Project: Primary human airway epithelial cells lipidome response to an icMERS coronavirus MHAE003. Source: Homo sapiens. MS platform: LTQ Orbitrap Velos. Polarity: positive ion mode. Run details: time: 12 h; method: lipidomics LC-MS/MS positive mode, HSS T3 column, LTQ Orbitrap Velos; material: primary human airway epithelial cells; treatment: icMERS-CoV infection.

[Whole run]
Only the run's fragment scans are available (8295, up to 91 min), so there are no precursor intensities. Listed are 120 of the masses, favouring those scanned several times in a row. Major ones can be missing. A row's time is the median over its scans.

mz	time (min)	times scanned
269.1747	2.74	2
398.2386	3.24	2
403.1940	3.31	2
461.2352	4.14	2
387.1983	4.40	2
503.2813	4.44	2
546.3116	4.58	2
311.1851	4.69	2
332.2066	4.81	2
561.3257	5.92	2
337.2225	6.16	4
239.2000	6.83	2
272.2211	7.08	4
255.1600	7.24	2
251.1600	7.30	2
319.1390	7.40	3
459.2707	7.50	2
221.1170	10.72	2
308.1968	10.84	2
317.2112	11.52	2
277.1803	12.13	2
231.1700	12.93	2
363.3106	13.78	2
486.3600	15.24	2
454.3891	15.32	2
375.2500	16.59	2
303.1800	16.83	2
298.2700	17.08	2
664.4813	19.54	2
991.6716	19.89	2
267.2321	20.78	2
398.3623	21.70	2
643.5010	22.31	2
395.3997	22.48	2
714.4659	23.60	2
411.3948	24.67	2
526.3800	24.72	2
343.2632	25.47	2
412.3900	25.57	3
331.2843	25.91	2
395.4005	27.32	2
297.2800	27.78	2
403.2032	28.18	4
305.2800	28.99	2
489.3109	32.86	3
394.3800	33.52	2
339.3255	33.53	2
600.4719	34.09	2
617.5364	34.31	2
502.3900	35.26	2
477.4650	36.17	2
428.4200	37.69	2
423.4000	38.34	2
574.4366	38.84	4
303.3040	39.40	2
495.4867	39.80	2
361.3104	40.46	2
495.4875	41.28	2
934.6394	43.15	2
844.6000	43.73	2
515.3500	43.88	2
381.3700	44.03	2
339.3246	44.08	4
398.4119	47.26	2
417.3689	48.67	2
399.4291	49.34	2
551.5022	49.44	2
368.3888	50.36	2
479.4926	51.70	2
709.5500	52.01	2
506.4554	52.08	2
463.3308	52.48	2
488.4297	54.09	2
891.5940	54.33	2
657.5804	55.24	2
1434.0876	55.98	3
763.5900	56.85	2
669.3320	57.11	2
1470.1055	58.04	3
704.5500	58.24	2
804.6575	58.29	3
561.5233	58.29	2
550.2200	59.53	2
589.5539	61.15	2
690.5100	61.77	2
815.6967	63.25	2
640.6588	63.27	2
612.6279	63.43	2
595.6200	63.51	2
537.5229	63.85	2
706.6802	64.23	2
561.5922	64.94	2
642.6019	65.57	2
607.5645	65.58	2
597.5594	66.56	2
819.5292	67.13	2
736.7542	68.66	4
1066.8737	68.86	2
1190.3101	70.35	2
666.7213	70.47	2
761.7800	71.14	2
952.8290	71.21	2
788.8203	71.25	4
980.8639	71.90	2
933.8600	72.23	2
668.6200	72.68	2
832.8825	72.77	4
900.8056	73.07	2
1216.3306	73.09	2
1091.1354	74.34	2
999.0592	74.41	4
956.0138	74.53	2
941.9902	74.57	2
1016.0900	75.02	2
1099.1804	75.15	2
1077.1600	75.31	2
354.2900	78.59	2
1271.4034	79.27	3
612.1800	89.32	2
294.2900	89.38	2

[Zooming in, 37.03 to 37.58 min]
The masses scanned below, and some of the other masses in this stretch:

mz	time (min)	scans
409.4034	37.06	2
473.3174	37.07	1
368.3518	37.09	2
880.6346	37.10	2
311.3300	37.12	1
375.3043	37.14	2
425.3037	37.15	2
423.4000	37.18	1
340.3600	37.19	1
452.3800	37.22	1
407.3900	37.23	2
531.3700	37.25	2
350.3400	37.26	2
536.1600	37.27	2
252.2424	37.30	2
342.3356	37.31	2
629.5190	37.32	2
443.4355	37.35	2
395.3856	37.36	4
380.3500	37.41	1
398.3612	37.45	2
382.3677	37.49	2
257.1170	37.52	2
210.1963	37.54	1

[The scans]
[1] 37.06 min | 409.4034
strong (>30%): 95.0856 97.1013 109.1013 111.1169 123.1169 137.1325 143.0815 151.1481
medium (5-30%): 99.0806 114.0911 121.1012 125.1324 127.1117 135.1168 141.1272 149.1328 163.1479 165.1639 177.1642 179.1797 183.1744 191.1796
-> Ion C27H53O2+, likely [M+H]+ of C27H52O2; structure open.
Fragment ions:
  95.0856 C7H11+
  97.1013 C7H13+
  99.0806 C6H11O+
  109.1013 C8H13+
  111.1169 C8H15+
  121.1012 C9H13+
  123.1169 C9H15+
  125.1324 C9H17+
  127.1117 C8H15O+
  135.1168 C10H15+
  137.1325 C10H17+
  141.1272 C9H17O+
  149.1328 C11H17+
  151.1481 C11H19+
  163.1479 C12H19+
  165.1639 C12H21+
  177.1642 C13H21+
  179.1797 C13H23+
  183.1744 C12H23O+
  191.1796 C14H23+

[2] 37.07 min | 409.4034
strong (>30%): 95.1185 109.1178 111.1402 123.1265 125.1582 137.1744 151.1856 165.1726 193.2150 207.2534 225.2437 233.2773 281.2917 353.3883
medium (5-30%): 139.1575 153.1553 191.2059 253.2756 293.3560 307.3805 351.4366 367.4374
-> Composition C27H53O2+; not identified further. This scan alone may not settle the call. Some main peaks are unassigned, so the spectrum may be mixed.

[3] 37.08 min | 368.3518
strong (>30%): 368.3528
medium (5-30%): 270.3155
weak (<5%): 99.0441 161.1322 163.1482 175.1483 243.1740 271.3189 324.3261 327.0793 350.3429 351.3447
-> Ion C23H46NO2+, likely [M+H]+ of C23H45NO2; structure open.
Fragment ions:
  99.0441 C5H7O2+
  161.1322 C12H17+
  163.1482 C12H19+
  175.1483 C13H19+
  270.3155 C18H40N+ loss of C5H6O2
  324.3261 C21H42NO+ loss of C2H4O
  350.3429 C23H44NO+ loss of H2O
  368.3528 C23H46NO2+ precursor
Possible structures for C23H45NO2 [M+H]+ (probability):
  CCCCCCCCCCCCCCCCCCNC(=O)CCC(C)=O (in silico): 16%
  something else: 84%

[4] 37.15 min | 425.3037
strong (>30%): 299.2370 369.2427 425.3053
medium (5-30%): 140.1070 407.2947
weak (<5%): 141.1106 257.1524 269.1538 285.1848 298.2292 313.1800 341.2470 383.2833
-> Composition C28H41O3+; not identified further.
Fragment ions:
  299.2370 C21H31O+
  313.1800 C20H25O3+
  341.2470 C23H33O2+ loss of C5H8O
  369.2427 C24H33O3+ loss of C4H8
  407.2947 C28H39O2+ loss of H2O
  425.3053 C28H41O3+ precursor

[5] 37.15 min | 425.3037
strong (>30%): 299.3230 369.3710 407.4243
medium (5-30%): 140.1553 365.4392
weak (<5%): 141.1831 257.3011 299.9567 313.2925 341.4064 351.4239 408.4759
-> Composition C28H41O3+; not identified further. This scan alone may not settle the call. Some main peaks are unassigned, so the spectrum may be mixed.

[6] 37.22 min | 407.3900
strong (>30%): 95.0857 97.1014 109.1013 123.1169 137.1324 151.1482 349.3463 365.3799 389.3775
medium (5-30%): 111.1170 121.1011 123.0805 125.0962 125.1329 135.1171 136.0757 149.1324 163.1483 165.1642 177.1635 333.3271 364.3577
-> Ion C27H51O2+, likely [M+H]+ of C27H50O2; structure open.
Fragment ions:
  95.0857 C7H11+
  97.1014 C7H13+
  109.1013 C8H13+
  111.1170 C8H15+
  121.1011 C9H13+
  123.0805 C8H11O+
  123.1169 C9H15+
  125.0962 C8H13O+
  125.1329 C9H17+
  135.1171 C10H15+
  137.1324 C10H17+
  149.1324 C11H17+
  151.1482 C11H19+
  163.1483 C12H19+
  165.1642 C12H21+
  177.1635 C13H21+
  349.3463 C24H45O+ loss of C3H6O
  365.3799 C25H49O+ loss of C2H2O
  389.3775 C27H49O+ loss of H2O

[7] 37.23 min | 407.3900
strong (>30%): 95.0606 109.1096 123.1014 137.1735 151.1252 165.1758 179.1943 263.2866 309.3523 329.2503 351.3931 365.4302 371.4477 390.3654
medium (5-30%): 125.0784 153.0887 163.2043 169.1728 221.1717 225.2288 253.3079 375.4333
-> Composition C27H51O2+; not identified further. This scan alone may not settle the call.

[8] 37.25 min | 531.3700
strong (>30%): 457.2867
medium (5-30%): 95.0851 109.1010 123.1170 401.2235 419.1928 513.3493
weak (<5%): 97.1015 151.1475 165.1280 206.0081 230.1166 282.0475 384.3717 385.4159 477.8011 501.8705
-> Small ions: 123.1170 C9H15+, 109.1010 C8H13+, 95.0851 C7H11+. No formula scored well. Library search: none.

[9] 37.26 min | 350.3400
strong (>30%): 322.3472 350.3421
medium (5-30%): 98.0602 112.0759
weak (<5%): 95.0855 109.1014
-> Precursor loses CO to 322.3472. Formula candidates: C23H44NO+ 0.78. The first would be C23H43NO as [M+H]+. Assuming C23H44NO+: assigned product ions: 322.3472 C22H44N+, 112.0759 C6H10NO+, 98.0602 C5H8NO+. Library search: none.

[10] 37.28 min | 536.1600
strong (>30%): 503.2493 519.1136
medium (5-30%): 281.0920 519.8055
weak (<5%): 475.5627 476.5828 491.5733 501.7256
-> Reads as siloxane background ion. This scan alone may not settle the call.

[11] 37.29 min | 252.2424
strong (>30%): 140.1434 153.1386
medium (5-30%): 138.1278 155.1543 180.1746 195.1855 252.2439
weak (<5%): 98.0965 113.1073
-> Ion C15H30N3+, likely [M+H]+ of C15H29N3; structure open.
Fragment ions:
  98.0965 C6H12N+
  138.1278 C9H16N+
  140.1434 C9H18N+
  153.1386 C9H17N2+ loss of C6H13N
  155.1543 C9H19N2+ loss of C6H11N
  180.1746 C12H22N+ loss of C3H8N2
  195.1855 C12H23N2+ loss of C3H7N
  252.2439 C15H30N3+ precursor

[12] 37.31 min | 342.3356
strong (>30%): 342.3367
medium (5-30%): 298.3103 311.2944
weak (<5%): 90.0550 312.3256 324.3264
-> Ion C21H44NO2+, likely [M+H]+ of C21H43NO2; structure open. Likely class: Fatty Acyls.
Fragment ions:
  90.0550 C3H8NO2+
  298.3103 C19H40NO+ loss of C2H4O
  311.2944 C20H39O2+ loss of CH5N
  312.3256 C20H42NO+ loss of CH2O
  324.3264 C21H42NO+ loss of H2O
  342.3367 C21H44NO2+ precursor

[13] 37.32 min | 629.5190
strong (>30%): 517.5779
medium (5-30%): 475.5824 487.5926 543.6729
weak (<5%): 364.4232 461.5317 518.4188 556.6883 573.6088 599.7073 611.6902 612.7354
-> Reads as inorganic or metal-containing ion.

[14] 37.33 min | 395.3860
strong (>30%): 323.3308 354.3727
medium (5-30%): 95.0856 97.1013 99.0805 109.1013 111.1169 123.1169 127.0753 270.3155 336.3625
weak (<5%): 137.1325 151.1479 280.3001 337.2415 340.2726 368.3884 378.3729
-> Ion C26H51O2+, likely [M+H]+ of C26H50O2; structure open. This scan alone may not settle the call.
Fragment ions:
  95.0856 C7H11+
  97.1013 C7H13+
  99.0805 C6H11O+
  109.1013 C8H13+
  111.1169 C8H15+
  123.1169 C9H15+
  127.0753 C7H11O2+
  323.3308 C22H43O+ loss of C4H8O

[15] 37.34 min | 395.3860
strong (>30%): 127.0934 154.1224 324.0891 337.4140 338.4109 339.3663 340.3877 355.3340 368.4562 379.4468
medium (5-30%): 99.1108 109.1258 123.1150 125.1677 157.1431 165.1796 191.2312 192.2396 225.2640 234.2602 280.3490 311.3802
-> Composition C26H51O2+; not identified further. This scan alone may not settle the call. Some main peaks are unassigned, so the spectrum may be mixed.

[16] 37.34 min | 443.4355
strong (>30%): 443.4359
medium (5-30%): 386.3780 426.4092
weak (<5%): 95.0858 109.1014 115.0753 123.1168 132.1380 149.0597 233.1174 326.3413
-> Level 4: C30H54N2 | [M+H]+.
Fragment ions:
  386.3780 C27H48N+ loss of C3H7N
  426.4092 C30H52N+ loss of NH3
  443.4359 C30H55N2+ precursor

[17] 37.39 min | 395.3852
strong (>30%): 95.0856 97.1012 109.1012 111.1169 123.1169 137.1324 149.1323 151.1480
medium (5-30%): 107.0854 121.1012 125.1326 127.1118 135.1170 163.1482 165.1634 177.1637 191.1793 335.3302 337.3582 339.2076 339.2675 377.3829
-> Ion C26H51O2+, likely [M+H]+ of C26H50O2; structure open.
Fragment ions:
  95.0856 C7H11+
  97.1012 C7H13+
  107.0854 C8H11+
  109.1012 C8H13+
  111.1169 C8H15+
  121.1012 C9H13+
  123.1169 C9H15+
  125.1326 C9H17+
  127.1118 C8H15O+
  135.1170 C10H15+
  137.1324 C10H17+
  149.1323 C11H17+
  151.1480 C11H19+
  163.1482 C12H19+
  165.1634 C12H21+
  177.1637 C13H21+
  191.1793 C14H23+
  335.3302 C23H43O+ loss of C3H8O

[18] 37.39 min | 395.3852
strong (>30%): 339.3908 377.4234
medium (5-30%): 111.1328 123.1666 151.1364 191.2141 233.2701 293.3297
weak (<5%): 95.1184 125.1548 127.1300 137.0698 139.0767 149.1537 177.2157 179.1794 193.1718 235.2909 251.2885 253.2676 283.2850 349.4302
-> Composition C26H51O2+; not identified further. This scan alone may not settle the call. Some main peaks are unassigned, so the spectrum may be mixed.

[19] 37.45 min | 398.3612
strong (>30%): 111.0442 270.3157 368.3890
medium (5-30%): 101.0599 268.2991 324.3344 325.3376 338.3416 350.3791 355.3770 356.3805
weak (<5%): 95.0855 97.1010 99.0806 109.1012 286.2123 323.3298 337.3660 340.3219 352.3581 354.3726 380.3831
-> Tentatively 6-(octadecylamino)-6-oxohexanoic acid, CCCCCCCCCCCCCCCCCCNC(=O)CCCCC(=O)O or a related isomer (C24H47NO3, [M+H]+).
Fragment ions:
  101.0599 C5H9O2+
  111.0442 C6H7O2+
  268.2991 C18H38N+
  270.3157 C18H40N+
  338.3416 C22H44NO+ loss of C2H4O2
Possible structures for C24H47NO3 [M+H]+ (probability):
  6-(octadecylamino)-6-oxohexanoic acid, CCCCCCCCCCCCCCCCCCNC(=O)CCCCC(=O)O: 25%
  CCCCCCCCCCCCCCCCCCNC(CCC(C)=O)C(=O)O (in silico): 3%
  something else: 72%

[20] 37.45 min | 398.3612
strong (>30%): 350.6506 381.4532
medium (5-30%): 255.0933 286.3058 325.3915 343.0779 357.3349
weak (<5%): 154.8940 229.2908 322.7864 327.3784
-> Composition C24H48NO3+; not identified further. This scan alone may not settle the call. Some main peaks are unassigned, so the spectrum may be mixed.

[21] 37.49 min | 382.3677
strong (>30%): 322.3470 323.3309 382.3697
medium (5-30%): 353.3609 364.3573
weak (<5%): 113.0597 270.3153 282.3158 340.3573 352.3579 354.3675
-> Ion C24H48NO2+, likely [M+H]+ of C24H47NO2; structure open.
Fragment ions:
  282.3158 C19H40N+
  322.3470 C22H44N+ loss of C2H4O2
  323.3309 C22H43O+ loss of C2H5NO
  340.3573 C22H46NO+ loss of C2H2O
  352.3579 C23H46NO+ loss of CH2O
  364.3573 C24H46NO+ loss of H2O
  382.3697 C24H48NO2+ precursor

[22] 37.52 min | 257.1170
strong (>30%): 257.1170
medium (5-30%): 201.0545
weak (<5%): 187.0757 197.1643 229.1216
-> Ion C16H17O3+, likely [M+H]+ of C16H16O3; structure open.
Fragment ions:
  201.0545 C12H9O3+ loss of C4H8
  257.1170 C16H17O3+ precursor

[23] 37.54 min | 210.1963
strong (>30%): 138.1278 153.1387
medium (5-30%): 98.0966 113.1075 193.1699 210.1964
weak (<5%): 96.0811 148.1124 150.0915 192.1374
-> Ion C12H24N3+, likely [M+H]+ of C12H23N3; structure open.
Fragment ions:
  98.0966 C6H12N+
  113.1075 C6H13N2+ loss of C6H11N
  138.1278 C9H16N+ loss of C3H8N2
  153.1387 C9H17N2+ loss of C3H7N
  193.1699 C12H21N2+ loss of NH3
  210.1964 C12H24N3+ precursor

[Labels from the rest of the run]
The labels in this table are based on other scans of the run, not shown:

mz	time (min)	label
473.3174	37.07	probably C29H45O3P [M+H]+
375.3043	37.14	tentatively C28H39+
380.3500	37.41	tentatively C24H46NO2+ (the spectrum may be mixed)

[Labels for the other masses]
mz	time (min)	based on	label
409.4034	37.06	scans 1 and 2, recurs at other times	probably C27H52O2 [M+H]+ (perhaps background, or a peak's tail)
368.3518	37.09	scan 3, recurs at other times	probably C23H45NO2 [M+H]+ (perhaps background, or a peak's tail)
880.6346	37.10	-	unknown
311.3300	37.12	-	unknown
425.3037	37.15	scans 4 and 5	C28H41O3+
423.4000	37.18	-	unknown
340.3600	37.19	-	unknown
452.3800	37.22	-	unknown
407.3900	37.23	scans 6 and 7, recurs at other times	probably C27H50O2 [M+H]+ (perhaps background, or a peak's tail)
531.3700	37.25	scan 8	unknown
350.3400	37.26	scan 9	unknown
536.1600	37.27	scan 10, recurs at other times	probably a siloxane background ion (perhaps background, or a peak's tail)
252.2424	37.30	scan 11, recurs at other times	probably C15H29N3 [M+H]+ (perhaps background, or a peak's tail)
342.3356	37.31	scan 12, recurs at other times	probably C21H43NO2 [M+H]+ (perhaps background, or a peak's tail)
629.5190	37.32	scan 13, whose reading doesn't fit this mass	unknown
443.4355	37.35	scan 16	probably C30H54N2 [M+H]+
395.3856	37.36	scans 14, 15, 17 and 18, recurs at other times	probably C26H50O2 [M+H]+ (perhaps background, or a peak's tail)
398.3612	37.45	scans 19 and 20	tentatively 6-(octadecylamino)-6-oxohexanoic acid or an isomer, C24H47NO3 [M+H]+
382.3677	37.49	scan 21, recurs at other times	probably C24H47NO2 [M+H]+ (perhaps background, or a peak's tail)
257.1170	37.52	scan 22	probably C16H16O3 [M+H]+
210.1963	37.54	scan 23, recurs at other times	probably C12H23N3 [M+H]+ (perhaps background, or a peak's tail)